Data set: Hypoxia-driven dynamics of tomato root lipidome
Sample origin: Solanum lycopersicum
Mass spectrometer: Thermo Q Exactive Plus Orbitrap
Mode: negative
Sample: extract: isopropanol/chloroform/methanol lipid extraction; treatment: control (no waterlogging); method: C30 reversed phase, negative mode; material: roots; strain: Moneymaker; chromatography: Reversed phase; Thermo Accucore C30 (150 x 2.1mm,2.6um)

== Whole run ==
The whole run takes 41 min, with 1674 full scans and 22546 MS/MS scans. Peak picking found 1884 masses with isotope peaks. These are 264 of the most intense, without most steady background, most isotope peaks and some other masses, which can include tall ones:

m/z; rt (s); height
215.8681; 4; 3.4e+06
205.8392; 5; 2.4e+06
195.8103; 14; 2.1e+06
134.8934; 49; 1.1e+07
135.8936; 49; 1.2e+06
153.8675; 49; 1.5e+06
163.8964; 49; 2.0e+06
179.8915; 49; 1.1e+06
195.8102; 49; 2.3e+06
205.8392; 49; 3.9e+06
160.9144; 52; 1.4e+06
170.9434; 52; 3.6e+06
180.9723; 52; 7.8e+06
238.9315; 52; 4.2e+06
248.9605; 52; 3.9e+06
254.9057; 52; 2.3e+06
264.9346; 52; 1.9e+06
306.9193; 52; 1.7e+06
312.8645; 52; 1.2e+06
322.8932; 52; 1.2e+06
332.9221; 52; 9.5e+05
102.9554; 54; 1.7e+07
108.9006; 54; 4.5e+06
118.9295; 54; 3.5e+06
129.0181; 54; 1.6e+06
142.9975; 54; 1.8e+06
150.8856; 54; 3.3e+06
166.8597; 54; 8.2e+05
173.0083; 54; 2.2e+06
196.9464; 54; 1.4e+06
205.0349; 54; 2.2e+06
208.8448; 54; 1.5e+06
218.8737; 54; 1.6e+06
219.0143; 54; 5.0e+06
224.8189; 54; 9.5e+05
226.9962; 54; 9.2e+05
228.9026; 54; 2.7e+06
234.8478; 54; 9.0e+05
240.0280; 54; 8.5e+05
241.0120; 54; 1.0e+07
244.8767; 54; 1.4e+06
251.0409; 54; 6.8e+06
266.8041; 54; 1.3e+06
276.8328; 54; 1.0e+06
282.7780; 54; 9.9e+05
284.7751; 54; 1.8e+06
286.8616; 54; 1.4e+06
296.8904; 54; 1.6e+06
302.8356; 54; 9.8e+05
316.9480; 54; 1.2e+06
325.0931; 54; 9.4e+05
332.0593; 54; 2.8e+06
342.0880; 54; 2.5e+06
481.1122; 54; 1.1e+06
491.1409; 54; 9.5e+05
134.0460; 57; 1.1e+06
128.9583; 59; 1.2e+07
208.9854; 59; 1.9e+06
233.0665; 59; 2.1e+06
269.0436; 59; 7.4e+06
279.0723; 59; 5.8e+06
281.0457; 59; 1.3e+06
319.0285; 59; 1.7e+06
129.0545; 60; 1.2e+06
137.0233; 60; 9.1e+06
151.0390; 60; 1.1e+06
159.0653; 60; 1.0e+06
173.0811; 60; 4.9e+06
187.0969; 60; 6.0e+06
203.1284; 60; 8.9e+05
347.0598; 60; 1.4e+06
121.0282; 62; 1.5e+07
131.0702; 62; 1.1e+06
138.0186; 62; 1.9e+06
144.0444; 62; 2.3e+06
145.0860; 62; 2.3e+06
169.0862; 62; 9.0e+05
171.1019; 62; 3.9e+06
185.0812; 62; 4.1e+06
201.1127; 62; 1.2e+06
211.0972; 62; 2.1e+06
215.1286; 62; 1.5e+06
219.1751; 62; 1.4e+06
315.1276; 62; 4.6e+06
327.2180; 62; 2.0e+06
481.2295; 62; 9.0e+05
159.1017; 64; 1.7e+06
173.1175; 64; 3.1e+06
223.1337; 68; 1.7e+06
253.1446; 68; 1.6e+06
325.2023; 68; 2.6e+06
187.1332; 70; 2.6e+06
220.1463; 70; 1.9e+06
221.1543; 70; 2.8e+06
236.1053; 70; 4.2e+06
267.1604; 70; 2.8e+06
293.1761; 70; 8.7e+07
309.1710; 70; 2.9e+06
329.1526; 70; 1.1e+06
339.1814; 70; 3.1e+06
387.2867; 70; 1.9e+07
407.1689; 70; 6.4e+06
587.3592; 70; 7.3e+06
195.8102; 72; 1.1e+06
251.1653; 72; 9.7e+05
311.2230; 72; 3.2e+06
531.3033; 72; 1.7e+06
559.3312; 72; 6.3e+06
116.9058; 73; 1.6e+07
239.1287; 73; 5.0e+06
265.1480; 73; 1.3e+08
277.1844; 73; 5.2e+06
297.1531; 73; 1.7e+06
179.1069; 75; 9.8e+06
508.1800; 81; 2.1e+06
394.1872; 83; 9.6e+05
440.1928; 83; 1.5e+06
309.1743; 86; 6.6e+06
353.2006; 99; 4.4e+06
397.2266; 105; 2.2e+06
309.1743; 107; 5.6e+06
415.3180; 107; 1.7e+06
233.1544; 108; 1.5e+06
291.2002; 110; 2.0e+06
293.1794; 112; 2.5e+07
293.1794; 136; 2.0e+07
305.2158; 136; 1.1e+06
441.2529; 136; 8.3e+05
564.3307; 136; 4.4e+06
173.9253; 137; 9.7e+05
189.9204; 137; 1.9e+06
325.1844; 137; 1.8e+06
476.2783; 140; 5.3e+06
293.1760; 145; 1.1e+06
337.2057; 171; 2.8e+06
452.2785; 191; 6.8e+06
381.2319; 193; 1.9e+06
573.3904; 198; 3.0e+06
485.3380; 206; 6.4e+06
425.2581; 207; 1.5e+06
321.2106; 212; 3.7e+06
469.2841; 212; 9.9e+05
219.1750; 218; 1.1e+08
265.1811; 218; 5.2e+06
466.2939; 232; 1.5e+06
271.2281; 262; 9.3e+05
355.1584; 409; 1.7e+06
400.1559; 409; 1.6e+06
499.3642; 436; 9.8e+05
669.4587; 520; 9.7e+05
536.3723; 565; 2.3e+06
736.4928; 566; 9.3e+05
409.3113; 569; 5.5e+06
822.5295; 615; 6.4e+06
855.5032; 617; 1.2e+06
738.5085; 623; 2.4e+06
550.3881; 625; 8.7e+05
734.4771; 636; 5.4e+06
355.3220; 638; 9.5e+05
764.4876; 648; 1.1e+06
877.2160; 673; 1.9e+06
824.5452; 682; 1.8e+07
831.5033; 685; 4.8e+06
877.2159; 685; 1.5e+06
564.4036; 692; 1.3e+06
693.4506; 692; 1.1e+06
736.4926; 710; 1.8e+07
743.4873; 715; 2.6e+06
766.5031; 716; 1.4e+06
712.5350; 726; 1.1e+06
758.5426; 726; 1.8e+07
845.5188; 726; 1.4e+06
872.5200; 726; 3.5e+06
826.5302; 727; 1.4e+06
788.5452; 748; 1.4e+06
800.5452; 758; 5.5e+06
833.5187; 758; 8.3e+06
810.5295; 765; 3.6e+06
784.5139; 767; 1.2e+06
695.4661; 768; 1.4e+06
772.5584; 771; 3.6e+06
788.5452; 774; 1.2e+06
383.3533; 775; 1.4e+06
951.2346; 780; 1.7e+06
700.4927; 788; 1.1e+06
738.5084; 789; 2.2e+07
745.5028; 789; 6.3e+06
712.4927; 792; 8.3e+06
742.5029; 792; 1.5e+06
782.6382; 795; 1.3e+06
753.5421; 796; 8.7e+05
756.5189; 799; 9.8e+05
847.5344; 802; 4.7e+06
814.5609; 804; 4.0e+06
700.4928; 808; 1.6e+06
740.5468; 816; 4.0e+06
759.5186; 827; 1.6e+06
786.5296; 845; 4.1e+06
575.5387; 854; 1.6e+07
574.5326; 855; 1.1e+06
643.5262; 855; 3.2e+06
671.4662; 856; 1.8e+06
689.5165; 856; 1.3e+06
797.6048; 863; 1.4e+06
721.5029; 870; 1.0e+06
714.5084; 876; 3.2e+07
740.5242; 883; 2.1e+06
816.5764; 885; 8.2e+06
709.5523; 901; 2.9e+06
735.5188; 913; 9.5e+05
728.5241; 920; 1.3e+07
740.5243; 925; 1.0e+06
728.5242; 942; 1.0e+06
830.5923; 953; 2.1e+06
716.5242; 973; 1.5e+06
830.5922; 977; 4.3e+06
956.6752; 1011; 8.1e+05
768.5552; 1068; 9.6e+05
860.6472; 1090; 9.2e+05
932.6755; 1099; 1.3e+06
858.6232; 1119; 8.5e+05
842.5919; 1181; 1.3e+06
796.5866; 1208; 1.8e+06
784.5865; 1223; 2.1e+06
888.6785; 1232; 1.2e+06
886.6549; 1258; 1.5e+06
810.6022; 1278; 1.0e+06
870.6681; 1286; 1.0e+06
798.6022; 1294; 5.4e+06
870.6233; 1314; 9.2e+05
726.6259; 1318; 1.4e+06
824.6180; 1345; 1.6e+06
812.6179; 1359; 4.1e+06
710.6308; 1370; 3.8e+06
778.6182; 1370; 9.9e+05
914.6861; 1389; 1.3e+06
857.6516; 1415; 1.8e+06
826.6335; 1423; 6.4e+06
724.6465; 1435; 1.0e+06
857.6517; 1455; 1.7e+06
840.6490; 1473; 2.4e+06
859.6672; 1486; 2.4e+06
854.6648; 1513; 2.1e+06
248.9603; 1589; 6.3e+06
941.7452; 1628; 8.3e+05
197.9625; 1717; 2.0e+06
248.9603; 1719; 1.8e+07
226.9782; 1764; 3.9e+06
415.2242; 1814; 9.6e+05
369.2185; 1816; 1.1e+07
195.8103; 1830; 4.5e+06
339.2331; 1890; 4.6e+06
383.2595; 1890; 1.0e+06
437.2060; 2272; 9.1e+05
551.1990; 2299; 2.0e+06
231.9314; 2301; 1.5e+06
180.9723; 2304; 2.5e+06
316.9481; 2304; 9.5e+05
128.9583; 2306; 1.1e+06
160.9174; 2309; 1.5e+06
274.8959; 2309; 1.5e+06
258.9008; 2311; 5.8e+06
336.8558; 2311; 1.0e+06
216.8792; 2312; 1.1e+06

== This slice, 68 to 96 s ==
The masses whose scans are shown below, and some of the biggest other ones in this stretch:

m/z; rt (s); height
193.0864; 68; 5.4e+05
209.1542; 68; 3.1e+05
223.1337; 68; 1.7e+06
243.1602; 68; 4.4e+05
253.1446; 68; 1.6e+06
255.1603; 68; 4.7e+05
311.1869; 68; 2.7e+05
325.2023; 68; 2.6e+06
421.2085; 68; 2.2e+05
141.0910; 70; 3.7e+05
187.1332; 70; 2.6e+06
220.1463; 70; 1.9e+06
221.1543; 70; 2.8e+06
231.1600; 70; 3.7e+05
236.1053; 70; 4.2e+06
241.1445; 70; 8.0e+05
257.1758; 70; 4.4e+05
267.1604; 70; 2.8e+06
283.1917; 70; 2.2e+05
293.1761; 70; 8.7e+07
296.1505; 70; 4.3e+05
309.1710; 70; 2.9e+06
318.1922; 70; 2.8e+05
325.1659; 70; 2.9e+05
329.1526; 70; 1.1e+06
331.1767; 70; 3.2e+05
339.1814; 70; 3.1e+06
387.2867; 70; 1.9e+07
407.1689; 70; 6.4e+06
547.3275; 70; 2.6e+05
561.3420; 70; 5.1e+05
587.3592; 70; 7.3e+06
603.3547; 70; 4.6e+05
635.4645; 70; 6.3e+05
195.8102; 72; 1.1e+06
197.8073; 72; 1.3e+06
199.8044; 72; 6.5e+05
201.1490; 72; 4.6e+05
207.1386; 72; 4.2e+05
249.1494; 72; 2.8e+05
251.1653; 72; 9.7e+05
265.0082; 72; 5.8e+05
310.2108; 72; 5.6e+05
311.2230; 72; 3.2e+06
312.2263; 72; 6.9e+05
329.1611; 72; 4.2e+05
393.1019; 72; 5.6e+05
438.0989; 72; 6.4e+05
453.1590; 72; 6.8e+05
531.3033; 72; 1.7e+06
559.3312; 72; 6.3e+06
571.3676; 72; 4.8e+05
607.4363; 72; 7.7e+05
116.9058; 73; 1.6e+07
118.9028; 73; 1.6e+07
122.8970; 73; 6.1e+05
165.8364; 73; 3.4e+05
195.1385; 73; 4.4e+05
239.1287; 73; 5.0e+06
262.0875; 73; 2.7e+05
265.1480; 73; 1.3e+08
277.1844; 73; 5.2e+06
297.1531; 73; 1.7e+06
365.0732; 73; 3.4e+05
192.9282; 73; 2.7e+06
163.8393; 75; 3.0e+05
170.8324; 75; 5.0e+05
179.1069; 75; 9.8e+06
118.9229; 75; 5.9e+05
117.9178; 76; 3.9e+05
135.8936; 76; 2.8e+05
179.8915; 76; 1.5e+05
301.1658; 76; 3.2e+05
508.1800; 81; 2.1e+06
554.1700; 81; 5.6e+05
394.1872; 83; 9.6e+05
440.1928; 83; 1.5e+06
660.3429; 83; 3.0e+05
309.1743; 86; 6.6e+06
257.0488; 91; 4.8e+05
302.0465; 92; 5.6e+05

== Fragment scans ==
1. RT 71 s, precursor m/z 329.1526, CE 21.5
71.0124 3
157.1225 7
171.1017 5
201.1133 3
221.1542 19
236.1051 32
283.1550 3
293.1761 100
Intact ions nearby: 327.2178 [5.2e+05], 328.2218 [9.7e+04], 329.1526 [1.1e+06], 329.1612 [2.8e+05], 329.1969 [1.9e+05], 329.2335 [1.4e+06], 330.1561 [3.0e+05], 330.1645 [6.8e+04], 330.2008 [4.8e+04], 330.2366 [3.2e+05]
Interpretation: Likely formula C17H26O4 ([M+Cl]-, ion C17H26ClO4-). Confidence 0.76. The spectrum may be mixed.
Fragment ions:
157.1225: C9H17O2-
171.1017: C9H15O3-
221.1542: C14H21O2-
293.1761: C17H25O4- (HCl lost)

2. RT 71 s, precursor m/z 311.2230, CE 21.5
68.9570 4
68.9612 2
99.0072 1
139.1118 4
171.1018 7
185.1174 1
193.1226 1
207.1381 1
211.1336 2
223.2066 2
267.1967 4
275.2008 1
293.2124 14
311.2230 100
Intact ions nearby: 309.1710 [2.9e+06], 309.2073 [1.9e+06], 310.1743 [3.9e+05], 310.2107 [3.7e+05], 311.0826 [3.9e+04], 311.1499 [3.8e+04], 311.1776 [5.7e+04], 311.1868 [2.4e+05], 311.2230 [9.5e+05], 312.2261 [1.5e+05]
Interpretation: Ion formula C18H31O4-; adduct and structure open. Confidence 1.00.
Fragment ions:
139.1118: C9H15O-
171.1018: C9H15O3-
185.1174: C10H17O3-
193.1226: C12H17O2-
207.1381: C13H19O2-
211.1336: C12H19O3-
223.2066: C15H27O- (C3H4O3 lost)
267.1967: C16H27O3- (C2H4O lost)
275.2008: C18H27O2- (2 H2O lost)
293.2124: C18H29O3- (H2O lost)
311.2230: C18H31O4- precursor

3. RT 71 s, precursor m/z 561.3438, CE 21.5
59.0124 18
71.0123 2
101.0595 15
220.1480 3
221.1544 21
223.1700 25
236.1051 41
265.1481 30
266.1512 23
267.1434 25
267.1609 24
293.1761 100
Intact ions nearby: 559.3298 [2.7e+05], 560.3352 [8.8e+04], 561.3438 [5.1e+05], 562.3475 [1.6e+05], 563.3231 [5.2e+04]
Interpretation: Tentative composition C32H49O8-. Confidence 0.57.
Fragment ions:
221.1544: C14H21O2-
223.1700: C14H23O2-
236.1051: C13H16O4-•
267.1609: C15H23O4-
293.1761: C17H25O4-

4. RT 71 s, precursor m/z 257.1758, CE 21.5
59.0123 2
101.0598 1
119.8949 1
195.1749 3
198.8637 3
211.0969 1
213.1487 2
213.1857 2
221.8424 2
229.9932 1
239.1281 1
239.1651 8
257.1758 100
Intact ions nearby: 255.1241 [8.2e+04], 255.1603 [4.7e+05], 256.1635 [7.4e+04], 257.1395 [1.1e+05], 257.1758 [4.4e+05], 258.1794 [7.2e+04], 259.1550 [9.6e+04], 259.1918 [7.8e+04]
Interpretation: Likely formula C14H26O4 ([M-H]-, ion C14H25O4-). Confidence 0.93.
Fragment ions:
195.1749: C13H23O- (CH2O3 lost)
213.1487: C12H21O3- (C2H4O lost)
213.1857: C13H25O2- (CO2 lost)
239.1651: C14H23O3- (H2O lost)
257.1758: C14H25O4- precursor

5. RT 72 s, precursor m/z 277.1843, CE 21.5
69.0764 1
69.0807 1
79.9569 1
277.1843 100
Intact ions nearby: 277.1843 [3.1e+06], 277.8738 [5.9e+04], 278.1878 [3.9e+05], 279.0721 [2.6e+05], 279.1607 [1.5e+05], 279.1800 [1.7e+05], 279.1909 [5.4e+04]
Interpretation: Tentative composition C14H29O3S-. A better scan would help confirm this.

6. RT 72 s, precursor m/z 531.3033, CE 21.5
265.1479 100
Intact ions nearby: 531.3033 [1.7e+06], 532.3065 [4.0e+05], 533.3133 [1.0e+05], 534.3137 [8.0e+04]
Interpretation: Ion formula C24H51O8S2-; adduct and structure open. Another ion of the same compound would help confirm this. Confidence 0.92.
Fragment ions:
265.1479: C12H25O4S-

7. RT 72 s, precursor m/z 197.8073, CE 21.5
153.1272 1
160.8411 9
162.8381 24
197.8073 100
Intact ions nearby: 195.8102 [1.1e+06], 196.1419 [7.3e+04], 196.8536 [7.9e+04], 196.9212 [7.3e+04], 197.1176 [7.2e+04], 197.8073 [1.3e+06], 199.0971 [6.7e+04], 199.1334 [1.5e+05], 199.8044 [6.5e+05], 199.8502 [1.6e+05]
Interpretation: Likely inorganic or metal-containing ion. A better scan would help confirm this. Confidence 0.78.

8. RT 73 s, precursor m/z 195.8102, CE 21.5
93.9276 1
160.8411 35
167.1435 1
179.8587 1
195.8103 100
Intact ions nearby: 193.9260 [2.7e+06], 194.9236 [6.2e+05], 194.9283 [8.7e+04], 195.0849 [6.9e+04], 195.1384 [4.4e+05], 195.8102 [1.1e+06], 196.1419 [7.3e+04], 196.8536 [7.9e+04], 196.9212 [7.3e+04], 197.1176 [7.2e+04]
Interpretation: Likely inorganic or metal-containing ion. Confidence 0.80.

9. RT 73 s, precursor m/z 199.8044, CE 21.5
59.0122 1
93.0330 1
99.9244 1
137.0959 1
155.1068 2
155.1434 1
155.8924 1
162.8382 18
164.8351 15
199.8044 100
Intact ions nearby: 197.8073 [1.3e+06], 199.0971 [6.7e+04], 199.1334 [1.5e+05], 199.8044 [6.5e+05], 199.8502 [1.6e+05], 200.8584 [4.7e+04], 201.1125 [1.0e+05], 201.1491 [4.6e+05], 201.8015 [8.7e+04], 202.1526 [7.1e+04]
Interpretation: Likely inorganic or metal-containing ion. Confidence 0.80.

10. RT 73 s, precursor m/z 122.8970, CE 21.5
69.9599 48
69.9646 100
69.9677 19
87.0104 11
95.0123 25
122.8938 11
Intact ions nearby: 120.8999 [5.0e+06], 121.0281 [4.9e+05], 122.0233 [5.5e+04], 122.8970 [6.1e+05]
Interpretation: Likely inorganic or metal-containing ion. Confidence 0.65.

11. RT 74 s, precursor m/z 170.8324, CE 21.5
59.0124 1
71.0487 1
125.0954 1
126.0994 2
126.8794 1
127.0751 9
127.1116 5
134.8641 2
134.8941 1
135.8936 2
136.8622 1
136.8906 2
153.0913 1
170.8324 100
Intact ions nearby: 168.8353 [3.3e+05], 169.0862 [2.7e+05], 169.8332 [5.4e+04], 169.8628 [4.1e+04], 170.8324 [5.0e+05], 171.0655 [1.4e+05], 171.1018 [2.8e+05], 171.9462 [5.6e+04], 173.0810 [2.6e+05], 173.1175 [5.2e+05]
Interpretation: Likely inorganic or metal-containing ion. A better scan would help confirm this. Confidence 0.78.

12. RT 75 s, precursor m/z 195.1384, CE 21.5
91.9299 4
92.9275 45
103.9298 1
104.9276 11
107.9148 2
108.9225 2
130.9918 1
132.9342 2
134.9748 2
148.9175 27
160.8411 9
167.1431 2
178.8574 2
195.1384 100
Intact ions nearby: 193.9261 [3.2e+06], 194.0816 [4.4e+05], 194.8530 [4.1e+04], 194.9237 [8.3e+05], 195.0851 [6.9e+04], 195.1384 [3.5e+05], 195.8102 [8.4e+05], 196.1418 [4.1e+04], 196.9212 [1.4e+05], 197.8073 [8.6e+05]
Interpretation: Likely inorganic or metal-containing ion. Confidence 0.80. The spectrum may be mixed.

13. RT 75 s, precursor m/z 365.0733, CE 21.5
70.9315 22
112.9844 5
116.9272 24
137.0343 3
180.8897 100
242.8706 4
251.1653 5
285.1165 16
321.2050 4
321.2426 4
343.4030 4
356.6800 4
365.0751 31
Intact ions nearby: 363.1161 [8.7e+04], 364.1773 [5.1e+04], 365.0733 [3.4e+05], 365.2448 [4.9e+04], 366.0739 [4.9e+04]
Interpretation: Likely inorganic or metal-containing ion. Confidence 0.80.

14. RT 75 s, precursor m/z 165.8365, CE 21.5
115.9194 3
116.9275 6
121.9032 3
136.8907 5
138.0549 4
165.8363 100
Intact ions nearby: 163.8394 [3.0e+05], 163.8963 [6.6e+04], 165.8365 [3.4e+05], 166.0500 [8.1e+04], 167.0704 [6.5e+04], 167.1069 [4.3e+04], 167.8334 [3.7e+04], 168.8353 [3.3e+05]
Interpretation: Likely inorganic or metal-containing ion. Confidence 0.80.

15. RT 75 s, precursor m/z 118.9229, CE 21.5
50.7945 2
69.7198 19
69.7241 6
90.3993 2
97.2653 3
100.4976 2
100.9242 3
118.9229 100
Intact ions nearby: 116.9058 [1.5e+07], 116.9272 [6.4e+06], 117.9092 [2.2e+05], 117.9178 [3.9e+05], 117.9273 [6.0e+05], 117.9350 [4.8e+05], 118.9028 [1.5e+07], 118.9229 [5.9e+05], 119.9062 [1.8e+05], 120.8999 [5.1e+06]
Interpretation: Likely inorganic or metal-containing ion. A better scan would help confirm this. Confidence 0.78. The spectrum may be mixed.

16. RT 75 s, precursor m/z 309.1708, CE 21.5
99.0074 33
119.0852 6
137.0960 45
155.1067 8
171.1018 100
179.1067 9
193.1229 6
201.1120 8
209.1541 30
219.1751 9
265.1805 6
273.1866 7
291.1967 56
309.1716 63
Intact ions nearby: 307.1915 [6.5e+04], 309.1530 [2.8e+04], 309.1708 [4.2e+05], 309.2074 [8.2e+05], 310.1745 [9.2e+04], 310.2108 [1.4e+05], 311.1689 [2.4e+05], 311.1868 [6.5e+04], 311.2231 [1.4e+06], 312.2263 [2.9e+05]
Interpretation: Ion formula C17H25O5-; adduct and structure open. A better scan would help confirm this. The spectrum may be mixed.

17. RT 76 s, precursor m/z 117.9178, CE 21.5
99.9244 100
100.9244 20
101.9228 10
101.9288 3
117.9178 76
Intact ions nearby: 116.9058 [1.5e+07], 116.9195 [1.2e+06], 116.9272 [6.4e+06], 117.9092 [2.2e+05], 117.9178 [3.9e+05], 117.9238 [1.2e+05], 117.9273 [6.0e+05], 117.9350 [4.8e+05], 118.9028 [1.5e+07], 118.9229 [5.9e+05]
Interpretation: Likely inorganic or metal-containing ion. A better scan would help confirm this. Confidence 0.78. The spectrum may be mixed.

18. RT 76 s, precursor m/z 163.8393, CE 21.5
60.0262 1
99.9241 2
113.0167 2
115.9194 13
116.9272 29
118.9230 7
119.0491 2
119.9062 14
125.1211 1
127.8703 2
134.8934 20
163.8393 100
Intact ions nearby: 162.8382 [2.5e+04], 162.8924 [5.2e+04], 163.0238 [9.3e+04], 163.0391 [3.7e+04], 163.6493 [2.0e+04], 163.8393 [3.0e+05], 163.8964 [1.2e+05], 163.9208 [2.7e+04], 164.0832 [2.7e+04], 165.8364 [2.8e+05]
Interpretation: Likely inorganic or metal-containing ion. Confidence 0.80.

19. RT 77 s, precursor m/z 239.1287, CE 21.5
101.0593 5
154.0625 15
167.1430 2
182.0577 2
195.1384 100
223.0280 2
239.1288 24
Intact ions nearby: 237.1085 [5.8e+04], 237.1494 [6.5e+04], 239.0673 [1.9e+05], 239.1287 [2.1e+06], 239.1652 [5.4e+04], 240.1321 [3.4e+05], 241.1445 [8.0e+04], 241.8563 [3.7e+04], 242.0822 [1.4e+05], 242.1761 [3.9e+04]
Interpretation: Likely formula C13H20O4 ([M-H]-, ion C13H19O4-). Confidence 0.98.
Fragment ions:
195.1384: C12H19O2- (CO2 lost)
239.1288: C13H19O4- precursor
Candidates for C13H20O4 [M-H]-, with the chance of each:
CC(C)CC(=O)C1=C(O)C(CC(C)C)OC1=O, p=7%
CC(C)(C)C(=O)C1(O)OC(=O)C=C1C(C)(C)C (in silico), p=7%
not listed, p=86%

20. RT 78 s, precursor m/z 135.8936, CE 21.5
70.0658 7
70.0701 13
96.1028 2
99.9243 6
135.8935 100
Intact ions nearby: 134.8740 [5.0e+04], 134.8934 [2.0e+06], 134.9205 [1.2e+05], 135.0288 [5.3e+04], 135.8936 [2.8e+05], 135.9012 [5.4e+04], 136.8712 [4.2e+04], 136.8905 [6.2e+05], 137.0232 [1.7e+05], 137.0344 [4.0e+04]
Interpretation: Likely inorganic or metal-containing ion. A better scan would help confirm this. Confidence 0.78.

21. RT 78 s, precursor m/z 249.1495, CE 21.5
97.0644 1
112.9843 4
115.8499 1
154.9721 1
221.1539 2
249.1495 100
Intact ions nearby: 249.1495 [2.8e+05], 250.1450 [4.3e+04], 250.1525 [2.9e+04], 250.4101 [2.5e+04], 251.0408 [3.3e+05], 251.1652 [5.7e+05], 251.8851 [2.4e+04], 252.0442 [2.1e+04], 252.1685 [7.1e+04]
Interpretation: Tentative composition C15H21O3-. A better scan would help confirm this.

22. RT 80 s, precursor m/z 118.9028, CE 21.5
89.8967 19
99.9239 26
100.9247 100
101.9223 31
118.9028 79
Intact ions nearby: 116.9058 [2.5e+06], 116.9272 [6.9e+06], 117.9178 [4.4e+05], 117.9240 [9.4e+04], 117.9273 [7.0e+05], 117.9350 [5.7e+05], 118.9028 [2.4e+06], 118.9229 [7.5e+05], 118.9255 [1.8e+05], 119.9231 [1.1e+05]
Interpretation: Likely inorganic or metal-containing ion. A better scan would help confirm this. Confidence 0.78.

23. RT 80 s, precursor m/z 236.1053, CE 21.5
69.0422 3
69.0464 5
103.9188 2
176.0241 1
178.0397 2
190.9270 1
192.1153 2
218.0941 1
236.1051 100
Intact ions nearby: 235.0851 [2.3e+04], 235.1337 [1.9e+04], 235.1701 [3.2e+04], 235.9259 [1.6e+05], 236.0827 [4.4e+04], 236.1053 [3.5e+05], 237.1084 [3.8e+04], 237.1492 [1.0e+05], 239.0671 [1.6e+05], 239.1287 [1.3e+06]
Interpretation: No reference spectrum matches. No confident formula. Mass differences fit H2O to 218.0941, CO2 to 192.1153.

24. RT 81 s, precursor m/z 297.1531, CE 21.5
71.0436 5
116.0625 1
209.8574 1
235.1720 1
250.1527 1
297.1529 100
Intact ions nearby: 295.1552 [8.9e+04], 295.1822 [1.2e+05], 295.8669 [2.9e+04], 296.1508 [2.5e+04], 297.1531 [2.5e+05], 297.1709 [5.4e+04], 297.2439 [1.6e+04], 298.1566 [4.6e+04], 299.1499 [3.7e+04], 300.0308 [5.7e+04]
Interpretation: Tentative composition C16H25O3S-. A better scan would help confirm this.

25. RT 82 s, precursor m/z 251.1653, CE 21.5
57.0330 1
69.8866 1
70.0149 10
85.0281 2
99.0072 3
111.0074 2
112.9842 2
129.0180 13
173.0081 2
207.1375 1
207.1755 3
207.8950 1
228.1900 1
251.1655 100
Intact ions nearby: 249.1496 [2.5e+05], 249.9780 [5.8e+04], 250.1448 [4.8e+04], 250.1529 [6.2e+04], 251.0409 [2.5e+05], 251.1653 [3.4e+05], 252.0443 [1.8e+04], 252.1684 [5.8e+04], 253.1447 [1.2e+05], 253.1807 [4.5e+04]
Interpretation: Tentative composition C15H23O3-.

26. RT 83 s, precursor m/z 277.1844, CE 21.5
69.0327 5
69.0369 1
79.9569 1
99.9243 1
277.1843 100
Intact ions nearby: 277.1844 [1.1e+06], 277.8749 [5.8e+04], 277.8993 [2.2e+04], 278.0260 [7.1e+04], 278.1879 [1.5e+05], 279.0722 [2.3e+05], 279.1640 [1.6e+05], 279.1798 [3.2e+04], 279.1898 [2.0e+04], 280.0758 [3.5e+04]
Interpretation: Tentative composition C14H29O3S-. A better scan would help confirm this.

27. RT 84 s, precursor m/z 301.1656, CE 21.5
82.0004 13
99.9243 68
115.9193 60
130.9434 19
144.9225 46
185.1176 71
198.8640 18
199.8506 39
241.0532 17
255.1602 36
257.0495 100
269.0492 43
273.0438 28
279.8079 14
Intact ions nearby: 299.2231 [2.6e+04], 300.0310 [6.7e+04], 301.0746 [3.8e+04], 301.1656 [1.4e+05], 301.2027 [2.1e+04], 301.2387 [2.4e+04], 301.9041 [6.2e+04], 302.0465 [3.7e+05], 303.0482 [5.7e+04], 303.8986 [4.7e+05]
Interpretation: Ion formula C15H25O6-; adduct and structure open. Some main peaks are unassigned, so the spectrum may be mixed. The spectrum may be mixed.

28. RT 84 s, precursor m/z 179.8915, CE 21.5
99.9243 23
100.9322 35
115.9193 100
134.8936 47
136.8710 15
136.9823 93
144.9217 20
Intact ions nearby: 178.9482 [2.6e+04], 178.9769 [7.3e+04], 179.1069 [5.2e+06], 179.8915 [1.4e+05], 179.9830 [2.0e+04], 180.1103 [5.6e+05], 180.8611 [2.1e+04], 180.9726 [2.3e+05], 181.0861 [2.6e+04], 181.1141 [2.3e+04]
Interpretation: Likely inorganic or metal-containing ion. Confidence 0.80. The spectrum may be mixed.

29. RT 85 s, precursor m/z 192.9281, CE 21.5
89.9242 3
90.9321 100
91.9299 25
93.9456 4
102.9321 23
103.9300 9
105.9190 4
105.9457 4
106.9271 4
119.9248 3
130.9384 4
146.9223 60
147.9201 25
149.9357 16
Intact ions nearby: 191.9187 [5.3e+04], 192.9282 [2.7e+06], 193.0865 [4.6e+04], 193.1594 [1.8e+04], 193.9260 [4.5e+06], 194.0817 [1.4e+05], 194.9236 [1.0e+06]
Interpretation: Likely inorganic or metal-containing ion. Confidence 0.80.

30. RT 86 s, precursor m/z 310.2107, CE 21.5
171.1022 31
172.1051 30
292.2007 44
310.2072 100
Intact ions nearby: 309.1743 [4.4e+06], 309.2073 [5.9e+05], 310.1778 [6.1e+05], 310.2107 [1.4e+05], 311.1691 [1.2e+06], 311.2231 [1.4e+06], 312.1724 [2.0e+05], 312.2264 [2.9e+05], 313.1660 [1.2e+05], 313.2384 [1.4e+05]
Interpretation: Ion formula C18H29O4-; adduct and structure open. The selected precursor is its M+1 isotope peak. The spectrum may be mixed.

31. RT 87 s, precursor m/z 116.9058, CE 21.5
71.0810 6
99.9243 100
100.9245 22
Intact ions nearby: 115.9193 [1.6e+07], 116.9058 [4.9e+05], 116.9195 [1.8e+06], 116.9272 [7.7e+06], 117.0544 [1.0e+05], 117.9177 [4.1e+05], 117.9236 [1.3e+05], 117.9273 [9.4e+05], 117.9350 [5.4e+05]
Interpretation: Likely inorganic or metal-containing ion. A better scan would help confirm this. Confidence 0.78. The spectrum may be mixed.

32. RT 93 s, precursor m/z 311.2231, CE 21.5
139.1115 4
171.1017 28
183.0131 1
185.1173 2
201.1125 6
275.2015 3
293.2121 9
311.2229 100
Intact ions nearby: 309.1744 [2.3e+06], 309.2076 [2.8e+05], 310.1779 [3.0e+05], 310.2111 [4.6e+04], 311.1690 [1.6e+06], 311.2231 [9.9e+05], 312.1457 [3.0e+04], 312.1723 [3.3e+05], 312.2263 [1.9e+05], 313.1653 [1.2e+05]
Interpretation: Likely formula C18H32O4 ([M-H]-, ion C18H31O4-). A better scan would help confirm this. Confidence 0.92. The spectrum may be mixed.
Fragment ions:
171.1017: C9H15O3-
201.1125: C10H17O4-
275.2015: C18H27O2- (2 H2O lost)
293.2121: C18H29O3- (H2O lost)
311.2229: C18H31O4- precursor

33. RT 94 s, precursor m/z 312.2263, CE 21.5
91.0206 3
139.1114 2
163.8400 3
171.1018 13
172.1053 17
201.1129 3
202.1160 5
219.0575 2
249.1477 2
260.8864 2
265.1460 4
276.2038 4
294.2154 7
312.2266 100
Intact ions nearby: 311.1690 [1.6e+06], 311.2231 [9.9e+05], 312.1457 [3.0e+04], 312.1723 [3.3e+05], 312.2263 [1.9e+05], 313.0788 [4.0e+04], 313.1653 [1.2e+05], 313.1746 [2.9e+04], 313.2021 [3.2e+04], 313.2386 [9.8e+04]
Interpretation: Ion formula C18H31O4-; adduct and structure open. The selected precursor is its M+1 isotope peak. The spectrum may be mixed.

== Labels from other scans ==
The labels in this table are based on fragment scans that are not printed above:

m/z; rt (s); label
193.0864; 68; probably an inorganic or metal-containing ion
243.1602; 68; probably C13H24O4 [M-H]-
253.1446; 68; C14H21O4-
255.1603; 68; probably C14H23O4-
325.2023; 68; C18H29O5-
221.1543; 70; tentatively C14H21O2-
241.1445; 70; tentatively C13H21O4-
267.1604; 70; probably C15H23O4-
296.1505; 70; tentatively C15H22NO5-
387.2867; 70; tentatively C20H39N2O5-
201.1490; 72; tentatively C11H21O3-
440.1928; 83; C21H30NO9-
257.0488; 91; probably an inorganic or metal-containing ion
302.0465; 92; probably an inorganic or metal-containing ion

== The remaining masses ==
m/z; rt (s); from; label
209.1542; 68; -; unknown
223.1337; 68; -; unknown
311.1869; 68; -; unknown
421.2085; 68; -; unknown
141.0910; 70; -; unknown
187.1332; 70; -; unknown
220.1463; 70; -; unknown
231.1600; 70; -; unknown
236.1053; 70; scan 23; unknown
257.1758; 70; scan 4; probably C14H26O4 [M-H]-
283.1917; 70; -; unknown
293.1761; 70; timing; probably [M-H]- of the molecule that gives 329.1526 (C17H26O4)
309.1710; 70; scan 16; probably C17H25O5- (the spectrum may be mixed)
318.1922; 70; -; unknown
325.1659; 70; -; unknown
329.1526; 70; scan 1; probably C17H26O4 [M+Cl]- (the spectrum may be mixed)
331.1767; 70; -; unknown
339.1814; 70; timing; probably [M+HCOO]- of the molecule that gives 329.1526 (C17H26O4)
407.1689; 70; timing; probably [M+CF3COO]- of the molecule that gives 329.1526 (C17H26O4)
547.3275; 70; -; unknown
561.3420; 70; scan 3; tentatively C32H49O8-
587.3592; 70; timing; probably [2M-H]- of the molecule that gives 329.1526 (C17H26O4)
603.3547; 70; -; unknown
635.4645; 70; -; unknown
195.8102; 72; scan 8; probably an inorganic or metal-containing ion
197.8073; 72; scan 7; probably an inorganic or metal-containing ion
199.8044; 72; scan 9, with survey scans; probably an isotope peak of 197.8073
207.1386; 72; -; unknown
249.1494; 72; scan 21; tentatively C15H21O3-
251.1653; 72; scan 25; tentatively C15H23O3-
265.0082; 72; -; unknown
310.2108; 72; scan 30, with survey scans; probably an isotope peak of 309.2074
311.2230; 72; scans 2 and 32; probably C18H32O4 [M-H]- (the spectrum may be mixed)
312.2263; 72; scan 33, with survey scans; probably an isotope peak of 311.2230
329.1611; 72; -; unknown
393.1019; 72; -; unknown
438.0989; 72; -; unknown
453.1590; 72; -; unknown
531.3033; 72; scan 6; probably C24H51O8S2-
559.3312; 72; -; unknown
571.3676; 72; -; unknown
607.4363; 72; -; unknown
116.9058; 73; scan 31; probably an inorganic or metal-containing ion
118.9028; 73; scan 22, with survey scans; probably an isotope peak of 116.9058
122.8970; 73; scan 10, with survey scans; probably an isotope peak of 120.8999
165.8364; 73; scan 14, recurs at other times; probably an inorganic or metal-containing ion (perhaps background, or a peak's tail)
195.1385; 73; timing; probably an in-source fragment of the molecule that gives 239.1287 (C13H20O4)
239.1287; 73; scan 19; probably C13H20O4 [M-H]-
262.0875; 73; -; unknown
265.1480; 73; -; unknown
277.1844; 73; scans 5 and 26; tentatively C14H29O3S-
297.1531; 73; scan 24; tentatively C16H25O3S-
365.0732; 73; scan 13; probably an inorganic or metal-containing ion
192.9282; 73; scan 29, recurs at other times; probably an inorganic or metal-containing ion (perhaps background, or a peak's tail)
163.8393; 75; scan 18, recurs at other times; probably an inorganic or metal-containing ion (perhaps background, or a peak's tail)
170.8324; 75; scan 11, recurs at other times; probably an inorganic or metal-containing ion (perhaps background, or a peak's tail)
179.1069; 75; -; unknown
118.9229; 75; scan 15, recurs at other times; probably an inorganic or metal-containing ion (perhaps background, or a peak's tail)
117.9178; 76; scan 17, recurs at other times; probably an inorganic or metal-containing ion (perhaps background, or a peak's tail)
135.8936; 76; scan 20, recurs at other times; probably an inorganic or metal-containing ion (perhaps background, or a peak's tail)
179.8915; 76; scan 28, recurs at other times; probably an inorganic or metal-containing ion (perhaps background, or a peak's tail)
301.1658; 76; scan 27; probably C15H25O6- (the spectrum may be mixed)
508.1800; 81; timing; probably [M+HCOO+HCOONa]- of the molecule that gives 440.1928 (C20H29NO7)
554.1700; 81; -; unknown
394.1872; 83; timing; probably [M-H]- of the molecule that gives 440.1928 (C20H29NO7)
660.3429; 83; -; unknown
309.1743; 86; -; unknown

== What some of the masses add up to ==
- At 70 s, 5 masses probably come from one molecule, C17H26O4: 329.1526 [M+Cl]-, 293.1761 [M-H]-, 339.1814 [M+HCOO]-, 407.1689 [M+CF3COO]- and 587.3592 [2M-H]-.
- At 73 s, 2 masses probably come from one molecule, C13H20O4: 239.1287 [M-H]- and 195.1385 fragment.
- At 83 s, 3 masses probably come from one molecule, C20H29NO7: 440.1928 [M+HCOO]-, 394.1872 [M-H]- and 508.1800 [M+HCOO+HCOONa]-.